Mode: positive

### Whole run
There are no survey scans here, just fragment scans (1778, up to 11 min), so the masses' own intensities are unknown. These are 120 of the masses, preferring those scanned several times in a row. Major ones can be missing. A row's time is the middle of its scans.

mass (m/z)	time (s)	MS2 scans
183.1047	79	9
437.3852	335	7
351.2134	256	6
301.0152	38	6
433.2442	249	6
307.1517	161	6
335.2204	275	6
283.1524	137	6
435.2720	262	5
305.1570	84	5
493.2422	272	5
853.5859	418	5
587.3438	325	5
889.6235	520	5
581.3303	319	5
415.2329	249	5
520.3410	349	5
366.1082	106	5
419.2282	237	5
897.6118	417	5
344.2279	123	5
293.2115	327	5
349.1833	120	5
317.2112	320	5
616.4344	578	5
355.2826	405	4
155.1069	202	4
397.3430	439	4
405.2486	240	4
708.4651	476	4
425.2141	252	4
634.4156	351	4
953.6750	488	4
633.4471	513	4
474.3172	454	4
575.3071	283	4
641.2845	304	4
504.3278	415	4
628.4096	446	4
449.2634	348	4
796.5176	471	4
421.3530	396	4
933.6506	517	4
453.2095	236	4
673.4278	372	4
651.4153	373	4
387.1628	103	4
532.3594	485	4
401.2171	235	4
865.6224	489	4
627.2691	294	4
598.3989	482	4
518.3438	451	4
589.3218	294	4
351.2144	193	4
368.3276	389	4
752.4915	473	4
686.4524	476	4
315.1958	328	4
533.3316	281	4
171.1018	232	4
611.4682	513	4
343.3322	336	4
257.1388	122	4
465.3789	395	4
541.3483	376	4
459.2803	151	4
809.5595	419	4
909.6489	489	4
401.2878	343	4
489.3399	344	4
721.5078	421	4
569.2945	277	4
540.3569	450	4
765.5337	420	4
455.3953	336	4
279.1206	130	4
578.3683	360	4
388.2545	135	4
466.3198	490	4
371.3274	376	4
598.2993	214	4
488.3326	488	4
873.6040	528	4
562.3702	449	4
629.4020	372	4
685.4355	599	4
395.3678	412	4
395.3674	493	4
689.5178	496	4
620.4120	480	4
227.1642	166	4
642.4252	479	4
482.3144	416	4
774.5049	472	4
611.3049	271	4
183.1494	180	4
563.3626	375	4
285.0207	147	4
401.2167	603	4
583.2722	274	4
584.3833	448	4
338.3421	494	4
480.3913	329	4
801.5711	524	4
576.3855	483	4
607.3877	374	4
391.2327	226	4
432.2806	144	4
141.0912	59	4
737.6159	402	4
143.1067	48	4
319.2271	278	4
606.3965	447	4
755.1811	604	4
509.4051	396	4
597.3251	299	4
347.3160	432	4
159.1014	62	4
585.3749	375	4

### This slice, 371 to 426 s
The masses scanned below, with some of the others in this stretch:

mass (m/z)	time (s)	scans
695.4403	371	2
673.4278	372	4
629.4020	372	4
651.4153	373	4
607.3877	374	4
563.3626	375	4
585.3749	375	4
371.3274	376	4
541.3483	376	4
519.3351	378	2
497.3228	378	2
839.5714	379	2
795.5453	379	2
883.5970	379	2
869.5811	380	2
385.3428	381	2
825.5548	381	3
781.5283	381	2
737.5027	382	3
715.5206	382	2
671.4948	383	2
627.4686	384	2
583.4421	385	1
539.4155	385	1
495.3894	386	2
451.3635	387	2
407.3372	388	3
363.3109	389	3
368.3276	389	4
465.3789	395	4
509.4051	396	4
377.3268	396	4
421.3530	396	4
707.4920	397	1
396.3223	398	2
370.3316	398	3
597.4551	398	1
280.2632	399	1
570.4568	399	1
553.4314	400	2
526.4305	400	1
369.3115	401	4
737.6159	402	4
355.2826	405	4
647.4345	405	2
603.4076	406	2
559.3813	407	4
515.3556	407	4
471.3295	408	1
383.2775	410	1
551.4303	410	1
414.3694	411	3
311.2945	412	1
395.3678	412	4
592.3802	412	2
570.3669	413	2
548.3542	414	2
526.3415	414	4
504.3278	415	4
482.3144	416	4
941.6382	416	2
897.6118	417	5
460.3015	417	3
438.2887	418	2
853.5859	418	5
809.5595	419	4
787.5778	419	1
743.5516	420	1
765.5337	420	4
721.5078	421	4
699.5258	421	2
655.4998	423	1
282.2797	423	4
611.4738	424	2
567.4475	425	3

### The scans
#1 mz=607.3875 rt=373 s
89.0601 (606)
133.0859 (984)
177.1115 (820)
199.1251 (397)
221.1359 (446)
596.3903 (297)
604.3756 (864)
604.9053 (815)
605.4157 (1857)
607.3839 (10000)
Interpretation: Small ions: 133.0859 C6H13O3+, 89.0601 C4H9O2+. Commonly read as 133.0859 (polyethylene glycol unit), 89.0601 (polyethylene glycol unit), though other structures fit.

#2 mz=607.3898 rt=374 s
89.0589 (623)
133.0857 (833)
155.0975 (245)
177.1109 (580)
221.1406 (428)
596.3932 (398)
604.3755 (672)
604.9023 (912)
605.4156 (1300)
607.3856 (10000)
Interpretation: Not annotated.

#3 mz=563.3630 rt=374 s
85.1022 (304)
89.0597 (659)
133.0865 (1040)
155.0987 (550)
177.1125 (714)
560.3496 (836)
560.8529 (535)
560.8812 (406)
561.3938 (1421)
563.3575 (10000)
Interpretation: Small ions: 133.0865 C6H13O3+, 89.0597 C4H9O2+. Commonly read as 133.0865 (polyethylene glycol unit), 89.0597 (polyethylene glycol unit), though other structures fit.

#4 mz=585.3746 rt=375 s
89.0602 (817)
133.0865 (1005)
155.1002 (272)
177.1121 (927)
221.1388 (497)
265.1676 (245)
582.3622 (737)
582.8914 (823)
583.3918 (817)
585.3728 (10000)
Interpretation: Small ions: 133.0865 C6H13O3+, 89.0602 C4H9O2+. Commonly read as 133.0865 (polyethylene glycol unit), 89.0602 (polyethylene glycol unit), though other structures fit.

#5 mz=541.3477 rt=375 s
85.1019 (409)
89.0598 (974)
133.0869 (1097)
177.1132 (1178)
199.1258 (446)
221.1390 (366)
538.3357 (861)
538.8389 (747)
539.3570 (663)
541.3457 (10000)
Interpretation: Small ions: 89.0598 C4H9O2+, 85.1019 C6H13+. Commonly read as 89.0598 (polyethylene glycol unit), though other structures fit.

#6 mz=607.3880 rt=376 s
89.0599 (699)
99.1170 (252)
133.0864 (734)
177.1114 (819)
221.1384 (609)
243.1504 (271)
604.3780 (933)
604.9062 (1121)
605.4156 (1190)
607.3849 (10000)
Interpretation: Small ions: 133.0864 C6H13O3+, 99.1170 C7H15+, 89.0599 C4H9O2+. Commonly read as 133.0864 (polyethylene glycol unit), 89.0599 (polyethylene glycol unit), though other structures fit.

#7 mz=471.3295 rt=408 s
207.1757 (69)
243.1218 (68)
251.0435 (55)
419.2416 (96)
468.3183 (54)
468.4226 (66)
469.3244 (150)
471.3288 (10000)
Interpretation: Best ion formula, uncertain: C24H48NaO7+. Another ion of the same compound would help confirm this.

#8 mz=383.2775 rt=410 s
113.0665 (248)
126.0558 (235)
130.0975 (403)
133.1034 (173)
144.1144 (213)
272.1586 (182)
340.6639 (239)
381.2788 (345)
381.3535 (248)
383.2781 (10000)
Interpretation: Small ions: 130.0975 C5H12N3O+.

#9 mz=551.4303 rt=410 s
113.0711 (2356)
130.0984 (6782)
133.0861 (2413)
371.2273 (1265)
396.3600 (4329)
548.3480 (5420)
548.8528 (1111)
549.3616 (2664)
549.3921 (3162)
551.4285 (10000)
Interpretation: Small ions: 133.0861 C6H13O3+, 113.0711 C5H9N2O+. Commonly read as 133.0861 (polyethylene glycol unit), though other structures fit.

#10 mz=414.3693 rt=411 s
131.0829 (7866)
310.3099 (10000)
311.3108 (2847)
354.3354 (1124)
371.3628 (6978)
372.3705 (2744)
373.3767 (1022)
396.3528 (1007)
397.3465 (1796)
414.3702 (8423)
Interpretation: Ion formula C23H48N3O3+; adduct and structure open. This scan alone may not settle the call.
Peaks: 414.3702: C23H48N3O3+ (precursor); 371.3628: C22H47N2O2+ loss of HNCO; 354.3354: C22H44NO2+ loss of CH4N2O; 310.3099: C20H40NO+
Ranked candidates for C23H47N3O3 [M+H]+: N-[2-[carbamoyl(2-hydroxyethyl)amino]ethyl]octadecanamide, CCCCCCCCCCCCCCCCCC(=O)NCCN(CCO)C(N)=O (0.11); something else (0.89)

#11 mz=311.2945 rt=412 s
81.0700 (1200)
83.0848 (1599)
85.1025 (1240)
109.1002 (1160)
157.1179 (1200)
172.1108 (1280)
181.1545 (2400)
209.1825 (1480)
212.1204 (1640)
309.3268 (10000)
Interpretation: Best ion formula, uncertain: C20H39O2+.

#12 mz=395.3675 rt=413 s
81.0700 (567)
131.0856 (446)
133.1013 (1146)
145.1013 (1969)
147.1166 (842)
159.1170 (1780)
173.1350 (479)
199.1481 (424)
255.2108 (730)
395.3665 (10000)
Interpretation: Best ion formula, uncertain: C29H47+. Likely class: Steroids and steroid derivatives.
Peaks: 395.3665: C29H47+ (precursor); 255.2108: C19H27+; 199.1481: C15H19+; 159.1170: C12H15+; 147.1166: C11H15+; 145.1013: C11H13+; 133.1013: C10H13+; 131.0856: C10H11+; 81.0700: C6H9+
Ranked candidates: Ikshusterol, CCC(CCC(C)C1CCC2C3C(O)C=C4CC(O)CCC4(C)C3CCC12C)C(C)C as [M+H-2H2O]+ (0.19); Stigmast-4-ene-3,6-diol, CCC(CCC(C)C1CCC2C3CC(O)C4=CC(O)CCC4(C)C3CCC12C)C(C)C as [M+H-2H2O]+ (0.04); CCC(CCC(C)C1CCC2C3C=CC4=CC=CCC4(C)C3CCC12C)C(C)C as [M+H]+ (0.04); something else (0.73)

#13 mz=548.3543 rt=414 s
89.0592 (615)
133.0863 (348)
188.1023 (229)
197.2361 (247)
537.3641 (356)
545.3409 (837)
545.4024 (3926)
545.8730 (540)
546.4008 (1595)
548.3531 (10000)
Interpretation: Small ions: 133.0863 C6H13O3+, 89.0592 C4H9O2+. Commonly read as 89.0592 (polyethylene glycol unit), though other structures fit.

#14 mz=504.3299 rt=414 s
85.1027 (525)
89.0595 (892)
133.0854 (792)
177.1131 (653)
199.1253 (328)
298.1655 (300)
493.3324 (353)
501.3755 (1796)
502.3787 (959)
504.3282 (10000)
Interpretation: Small ions: 89.0595 C4H9O2+. Commonly read as 89.0595 (polyethylene glycol unit), though other structures fit.

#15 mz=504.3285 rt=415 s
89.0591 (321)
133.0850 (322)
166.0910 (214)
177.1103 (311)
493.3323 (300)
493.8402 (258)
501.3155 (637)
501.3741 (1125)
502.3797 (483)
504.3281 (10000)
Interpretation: Small ions: 89.0591 C4H9O2+. Commonly read as 89.0591 (polyethylene glycol unit), though other structures fit.

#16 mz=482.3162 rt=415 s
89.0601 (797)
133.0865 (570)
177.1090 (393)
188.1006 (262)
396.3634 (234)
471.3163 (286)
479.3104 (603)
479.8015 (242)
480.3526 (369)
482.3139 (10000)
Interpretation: Small ions: 133.0865 C6H13O3+, 89.0601 C4H9O2+. Commonly read as 133.0865 (polyethylene glycol unit), 89.0601 (polyethylene glycol unit), though other structures fit.

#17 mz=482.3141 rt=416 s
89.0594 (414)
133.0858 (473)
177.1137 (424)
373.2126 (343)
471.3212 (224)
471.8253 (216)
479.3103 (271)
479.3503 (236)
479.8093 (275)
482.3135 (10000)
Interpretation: Small ions: 133.0858 C6H13O3+, 89.0594 C4H9O2+. Commonly read as 133.0858 (polyethylene glycol unit), 89.0594 (polyethylene glycol unit), though other structures fit.

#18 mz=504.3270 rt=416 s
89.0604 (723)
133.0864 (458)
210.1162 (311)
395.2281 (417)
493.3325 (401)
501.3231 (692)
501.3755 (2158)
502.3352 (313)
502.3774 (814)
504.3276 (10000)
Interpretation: Small ions: 133.0864 C6H13O3+, 89.0604 C4H9O2+. Commonly read as 133.0864 (polyethylene glycol unit), 89.0604 (polyethylene glycol unit), though other structures fit.

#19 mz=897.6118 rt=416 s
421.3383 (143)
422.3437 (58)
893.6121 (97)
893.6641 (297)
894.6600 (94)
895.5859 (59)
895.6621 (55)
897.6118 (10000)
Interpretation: Best ion formula, uncertain: C44H90NaO16+. Another ion of the same compound would help confirm this.

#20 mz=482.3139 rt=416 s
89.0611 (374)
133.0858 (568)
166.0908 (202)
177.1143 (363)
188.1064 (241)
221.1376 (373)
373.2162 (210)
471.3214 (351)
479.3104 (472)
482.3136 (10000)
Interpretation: Not annotated.

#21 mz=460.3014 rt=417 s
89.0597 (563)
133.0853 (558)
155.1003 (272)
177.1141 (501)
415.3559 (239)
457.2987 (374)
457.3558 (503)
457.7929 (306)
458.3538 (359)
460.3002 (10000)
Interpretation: Small ions: 89.0597 C4H9O2+. Commonly read as 89.0597 (polyethylene glycol unit), though other structures fit.

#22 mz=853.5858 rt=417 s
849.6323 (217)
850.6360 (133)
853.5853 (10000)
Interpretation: Best ion formula, uncertain: C42H86NaO15+. Another ion of the same compound would help confirm this.

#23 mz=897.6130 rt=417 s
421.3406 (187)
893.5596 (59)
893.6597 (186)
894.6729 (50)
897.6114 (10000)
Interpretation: Best ion formula, uncertain: C44H90NaO16+. Another ion of the same compound would help confirm this.

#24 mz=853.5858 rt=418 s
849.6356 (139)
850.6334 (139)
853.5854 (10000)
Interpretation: Best ion formula, uncertain: C42H86NaO15+. Another ion of the same compound would help confirm this.

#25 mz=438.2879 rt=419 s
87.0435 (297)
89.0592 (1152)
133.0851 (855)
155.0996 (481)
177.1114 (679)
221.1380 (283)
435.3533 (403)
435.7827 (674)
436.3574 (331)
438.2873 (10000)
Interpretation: Small ions: 89.0592 C4H9O2+, 87.0435 C4H7O2+. Commonly read as 89.0592 (polyethylene glycol unit), though other structures fit.

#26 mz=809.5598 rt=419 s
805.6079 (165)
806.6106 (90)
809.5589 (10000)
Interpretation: Best ion formula, uncertain: C40H82NaO14+. Another ion of the same compound would help confirm this.

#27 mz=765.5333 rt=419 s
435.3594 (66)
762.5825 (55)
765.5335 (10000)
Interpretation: Best ion formula, uncertain: C38H78NaO13+. Another ion of the same compound would help confirm this.

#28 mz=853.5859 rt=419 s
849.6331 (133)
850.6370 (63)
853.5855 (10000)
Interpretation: Best ion formula, uncertain: C42H86NaO15+. Another ion of the same compound would help confirm this.

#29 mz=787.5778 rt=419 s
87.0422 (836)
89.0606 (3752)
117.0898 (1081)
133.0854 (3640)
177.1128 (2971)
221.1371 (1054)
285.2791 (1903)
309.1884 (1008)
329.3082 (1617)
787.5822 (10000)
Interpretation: C40H83O14+; most likely C40H82O14 as [M+H]+. No structure assigned. Likely class: Organooxygen compounds.
Peaks: 787.5822: C40H83O14+ (precursor); 285.2791: C18H37O2+; 177.1128: C8H17O4+; 133.0854: C6H13O3+; 89.0606: C4H9O2+
Ranked candidates for C40H82O14 [M+H]+: CCCCCCCCCCCCCCOCCOCCOCCOCCOCCOCCOCCOCCOCCOCCOCCOCCOCCO (0.35); something else (0.65)

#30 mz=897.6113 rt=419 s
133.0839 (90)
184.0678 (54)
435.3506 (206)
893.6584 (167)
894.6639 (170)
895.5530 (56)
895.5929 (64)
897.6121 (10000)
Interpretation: Best ion formula, uncertain: C44H90NaO16+. Another ion of the same compound would help confirm this.

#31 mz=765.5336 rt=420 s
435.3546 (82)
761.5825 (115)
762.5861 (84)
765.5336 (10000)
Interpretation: Best ion formula, uncertain: C38H78NaO13+. Another ion of the same compound would help confirm this.

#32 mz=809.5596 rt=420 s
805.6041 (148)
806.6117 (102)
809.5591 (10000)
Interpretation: Appears at about the same time as scan 29, and together they fit one molecule, C40H82O14, as [M+H]+ there and [M+Na]+ here. So this ion is probably C40H82NaO14+.

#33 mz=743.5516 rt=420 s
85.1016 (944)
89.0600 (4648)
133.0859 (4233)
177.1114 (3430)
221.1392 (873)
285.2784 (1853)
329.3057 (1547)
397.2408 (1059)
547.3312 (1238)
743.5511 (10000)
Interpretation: C38H79O13+; most likely C38H78O13 as [M+H]+. No structure assigned. Likely class: Organooxygen compounds.
Peaks: 743.5511: C38H79O13+ (precursor); 547.3312: C24H51O13+; 329.3057: C20H41O3+; 285.2784: C18H37O2+; 221.1392: C10H21O5+; 177.1114: C8H17O4+; 133.0859: C6H13O3+; 89.0600: C4H9O2+; 85.1016: C6H13+
Ranked candidates for C38H78O13 [M+H]+: CCCCCCCCCCCCCCOCCOCCOCCOCCOCCOCCOCCOCCOCCOCCOCCOCCO (0.46); something else (0.54)

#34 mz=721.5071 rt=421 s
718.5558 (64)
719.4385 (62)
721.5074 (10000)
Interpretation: Ion formula C36H74NaO12+; adduct and structure open. Another ion of the same compound would help confirm this.

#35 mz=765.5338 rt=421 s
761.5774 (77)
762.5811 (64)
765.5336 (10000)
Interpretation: Comes out with scan 33, and the two masses fit one molecule, C38H78O13, as [M+H]+ there and [M+Na]+ here. So this ion is probably C38H78NaO13+.

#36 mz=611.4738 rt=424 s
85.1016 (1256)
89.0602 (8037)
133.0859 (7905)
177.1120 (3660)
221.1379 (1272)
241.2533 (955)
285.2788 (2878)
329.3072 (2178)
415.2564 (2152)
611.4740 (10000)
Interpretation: Likely CCCCCCCCCCCCCCOCCOCCOCCOCCOCCOCCOCCOCCOCCO or a close isomer (C32H66O10, [M+H]+). Likely class: Organooxygen compounds.
Peaks: 611.4740: C32H67O10+ (precursor); 285.2788: C18H37O2+; 241.2533: C16H33O+; 221.1379: C10H21O5+; 177.1120: C8H17O4+; 133.0859: C6H13O3+; 89.0602: C4H9O2+; 85.1016: C6H13+

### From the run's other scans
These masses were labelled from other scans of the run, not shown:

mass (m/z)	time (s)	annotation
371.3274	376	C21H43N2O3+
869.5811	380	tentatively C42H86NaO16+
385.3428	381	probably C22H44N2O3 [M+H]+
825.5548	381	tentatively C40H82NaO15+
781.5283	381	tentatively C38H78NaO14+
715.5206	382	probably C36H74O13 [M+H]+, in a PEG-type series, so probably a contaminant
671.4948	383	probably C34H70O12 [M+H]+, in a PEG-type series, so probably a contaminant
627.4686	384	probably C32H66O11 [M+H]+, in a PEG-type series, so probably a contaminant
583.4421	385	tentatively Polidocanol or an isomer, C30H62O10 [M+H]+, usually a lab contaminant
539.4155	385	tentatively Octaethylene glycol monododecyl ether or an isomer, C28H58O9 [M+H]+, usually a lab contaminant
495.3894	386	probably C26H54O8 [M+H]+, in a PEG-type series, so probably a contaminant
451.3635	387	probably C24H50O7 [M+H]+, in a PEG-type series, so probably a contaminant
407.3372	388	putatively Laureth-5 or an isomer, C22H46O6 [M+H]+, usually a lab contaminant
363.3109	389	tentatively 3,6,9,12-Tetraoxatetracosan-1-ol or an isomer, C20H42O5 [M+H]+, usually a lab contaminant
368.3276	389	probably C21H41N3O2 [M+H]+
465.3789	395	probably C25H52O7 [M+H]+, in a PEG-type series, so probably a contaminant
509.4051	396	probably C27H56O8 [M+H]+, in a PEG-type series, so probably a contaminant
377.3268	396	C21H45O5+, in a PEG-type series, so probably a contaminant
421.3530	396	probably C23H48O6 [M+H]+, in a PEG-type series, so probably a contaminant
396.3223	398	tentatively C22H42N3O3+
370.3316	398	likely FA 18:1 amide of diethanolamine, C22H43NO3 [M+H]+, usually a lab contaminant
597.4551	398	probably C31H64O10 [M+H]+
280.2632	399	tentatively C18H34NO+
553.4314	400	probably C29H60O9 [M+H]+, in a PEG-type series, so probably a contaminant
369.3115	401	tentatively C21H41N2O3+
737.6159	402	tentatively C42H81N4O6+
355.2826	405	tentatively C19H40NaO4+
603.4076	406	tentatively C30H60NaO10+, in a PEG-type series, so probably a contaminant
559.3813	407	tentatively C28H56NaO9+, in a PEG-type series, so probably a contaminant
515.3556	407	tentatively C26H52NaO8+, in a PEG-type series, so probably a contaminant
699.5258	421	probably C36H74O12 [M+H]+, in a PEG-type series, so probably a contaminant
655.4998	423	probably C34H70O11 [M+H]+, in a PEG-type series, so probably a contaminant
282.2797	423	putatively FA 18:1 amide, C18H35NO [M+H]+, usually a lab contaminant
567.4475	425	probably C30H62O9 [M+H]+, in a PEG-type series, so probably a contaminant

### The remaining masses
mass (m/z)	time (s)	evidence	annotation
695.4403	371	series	probably an ethoxylated polymer, one of a series 44.026 Da apart in neutral mass
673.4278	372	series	probably an ethoxylated polymer, one of a series 44.026 Da apart in neutral mass
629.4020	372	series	probably an ethoxylated polymer, one of a series 44.026 Da apart in neutral mass
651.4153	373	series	probably an ethoxylated polymer, one of a series 44.026 Da apart in neutral mass
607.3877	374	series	probably an ethoxylated polymer, one of a series 44.026 Da apart in neutral mass
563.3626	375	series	probably an ethoxylated polymer, one of a series 44.026 Da apart in neutral mass
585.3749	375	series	probably an ethoxylated polymer, one of a series 44.026 Da apart in neutral mass
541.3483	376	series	probably an ethoxylated polymer, one of a series 44.026 Da apart in neutral mass
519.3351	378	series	probably an ethoxylated polymer, one of a series 44.026 Da apart in neutral mass
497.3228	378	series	probably an ethoxylated polymer, one of a series 44.026 Da apart in neutral mass
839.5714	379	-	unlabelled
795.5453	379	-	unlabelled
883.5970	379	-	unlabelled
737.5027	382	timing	probably [M+Na]+ of the molecule that gives 715.5206 (C36H74O13), in a PEG-type series, so probably a contaminant
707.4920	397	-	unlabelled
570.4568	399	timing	probably [M+NH4]+ of the molecule that gives 553.4314 (C29H60O9), in a PEG-type series, so probably a contaminant
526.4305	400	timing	probably [M+NH4]+ of the molecule that gives 509.4051 (C27H56O8), in a PEG-type series, so probably a contaminant
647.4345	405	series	probably an ethoxylated polymer, one of a series 44.026 Da apart in neutral mass
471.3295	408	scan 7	tentatively C24H48NaO7+, in a PEG-type series, so probably a contaminant
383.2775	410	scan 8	unlabelled
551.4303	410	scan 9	unlabelled
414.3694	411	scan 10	probably C23H48N3O3+
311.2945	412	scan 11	tentatively C20H39O2+
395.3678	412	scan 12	tentatively C29H47+
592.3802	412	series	probably an ethoxylated polymer, one of a series 44.026 Da apart in neutral mass
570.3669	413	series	probably an ethoxylated polymer, one of a series 44.026 Da apart in neutral mass
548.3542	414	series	probably an ethoxylated polymer, one of a series 44.026 Da apart in neutral mass
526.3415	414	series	probably an ethoxylated polymer, one of a series 44.026 Da apart in neutral mass
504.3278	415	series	probably an ethoxylated polymer, one of a series 44.026 Da apart in neutral mass
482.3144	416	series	probably an ethoxylated polymer, one of a series 44.026 Da apart in neutral mass
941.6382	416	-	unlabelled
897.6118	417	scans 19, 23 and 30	tentatively C44H90NaO16+
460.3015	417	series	probably an ethoxylated polymer, one of a series 44.026 Da apart in neutral mass
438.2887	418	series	probably an ethoxylated polymer, one of a series 44.026 Da apart in neutral mass
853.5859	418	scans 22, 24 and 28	tentatively C42H86NaO15+
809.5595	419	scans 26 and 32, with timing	probably [M+Na]+ of the molecule that gives 787.5778 (C40H82O14), in a PEG-type series, so probably a contaminant
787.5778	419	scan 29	probably C40H82O14 [M+H]+, in a PEG-type series, so probably a contaminant
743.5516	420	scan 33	probably C38H78O13 [M+H]+, in a PEG-type series, so probably a contaminant
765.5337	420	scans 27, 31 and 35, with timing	probably [M+Na]+ of the molecule that gives 743.5516 (C38H78O13), in a PEG-type series, so probably a contaminant
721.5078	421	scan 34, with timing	probably [M+Na]+ of the molecule that gives 699.5258 (C36H74O12), in a PEG-type series, so probably a contaminant
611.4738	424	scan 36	likely CCCCCCCCCCCCCCOCCOCCOCCOCCOCCOCCOCCOCCOCCO or an isomer, C32H66O10 [M+H]+, usually a lab contaminant

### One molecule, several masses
- At 382 s, 2 masses probably come from one molecule, C36H74O13, in a PEG-type series, so probably a contaminant: 715.5206 [M+H]+ and 737.5027 [M+Na]+.
- At 396 s, 2 masses probably come from one molecule, C27H56O8, in a PEG-type series, so probably a contaminant: 509.4051 [M+H]+ and 526.4305 [M+NH4]+.
- At 400 s, 2 masses probably come from one molecule, C29H60O9, in a PEG-type series, so probably a contaminant: 553.4314 [M+H]+ and 570.4568 [M+NH4]+.
- At 419 s, 2 masses probably come from one molecule, C40H82O14, in a PEG-type series, so probably a contaminant: 787.5778 [M+H]+ and 809.5595 [M+Na]+.
- At 420 s, 2 masses probably come from one molecule, C38H78O13, in a PEG-type series, so probably a contaminant: 743.5516 [M+H]+ and 765.5337 [M+Na]+.
- At 421 s, 2 masses probably come from one molecule, C36H74O12, in a PEG-type series, so probably a contaminant: 699.5258 [M+H]+ and 721.5078 [M+Na]+.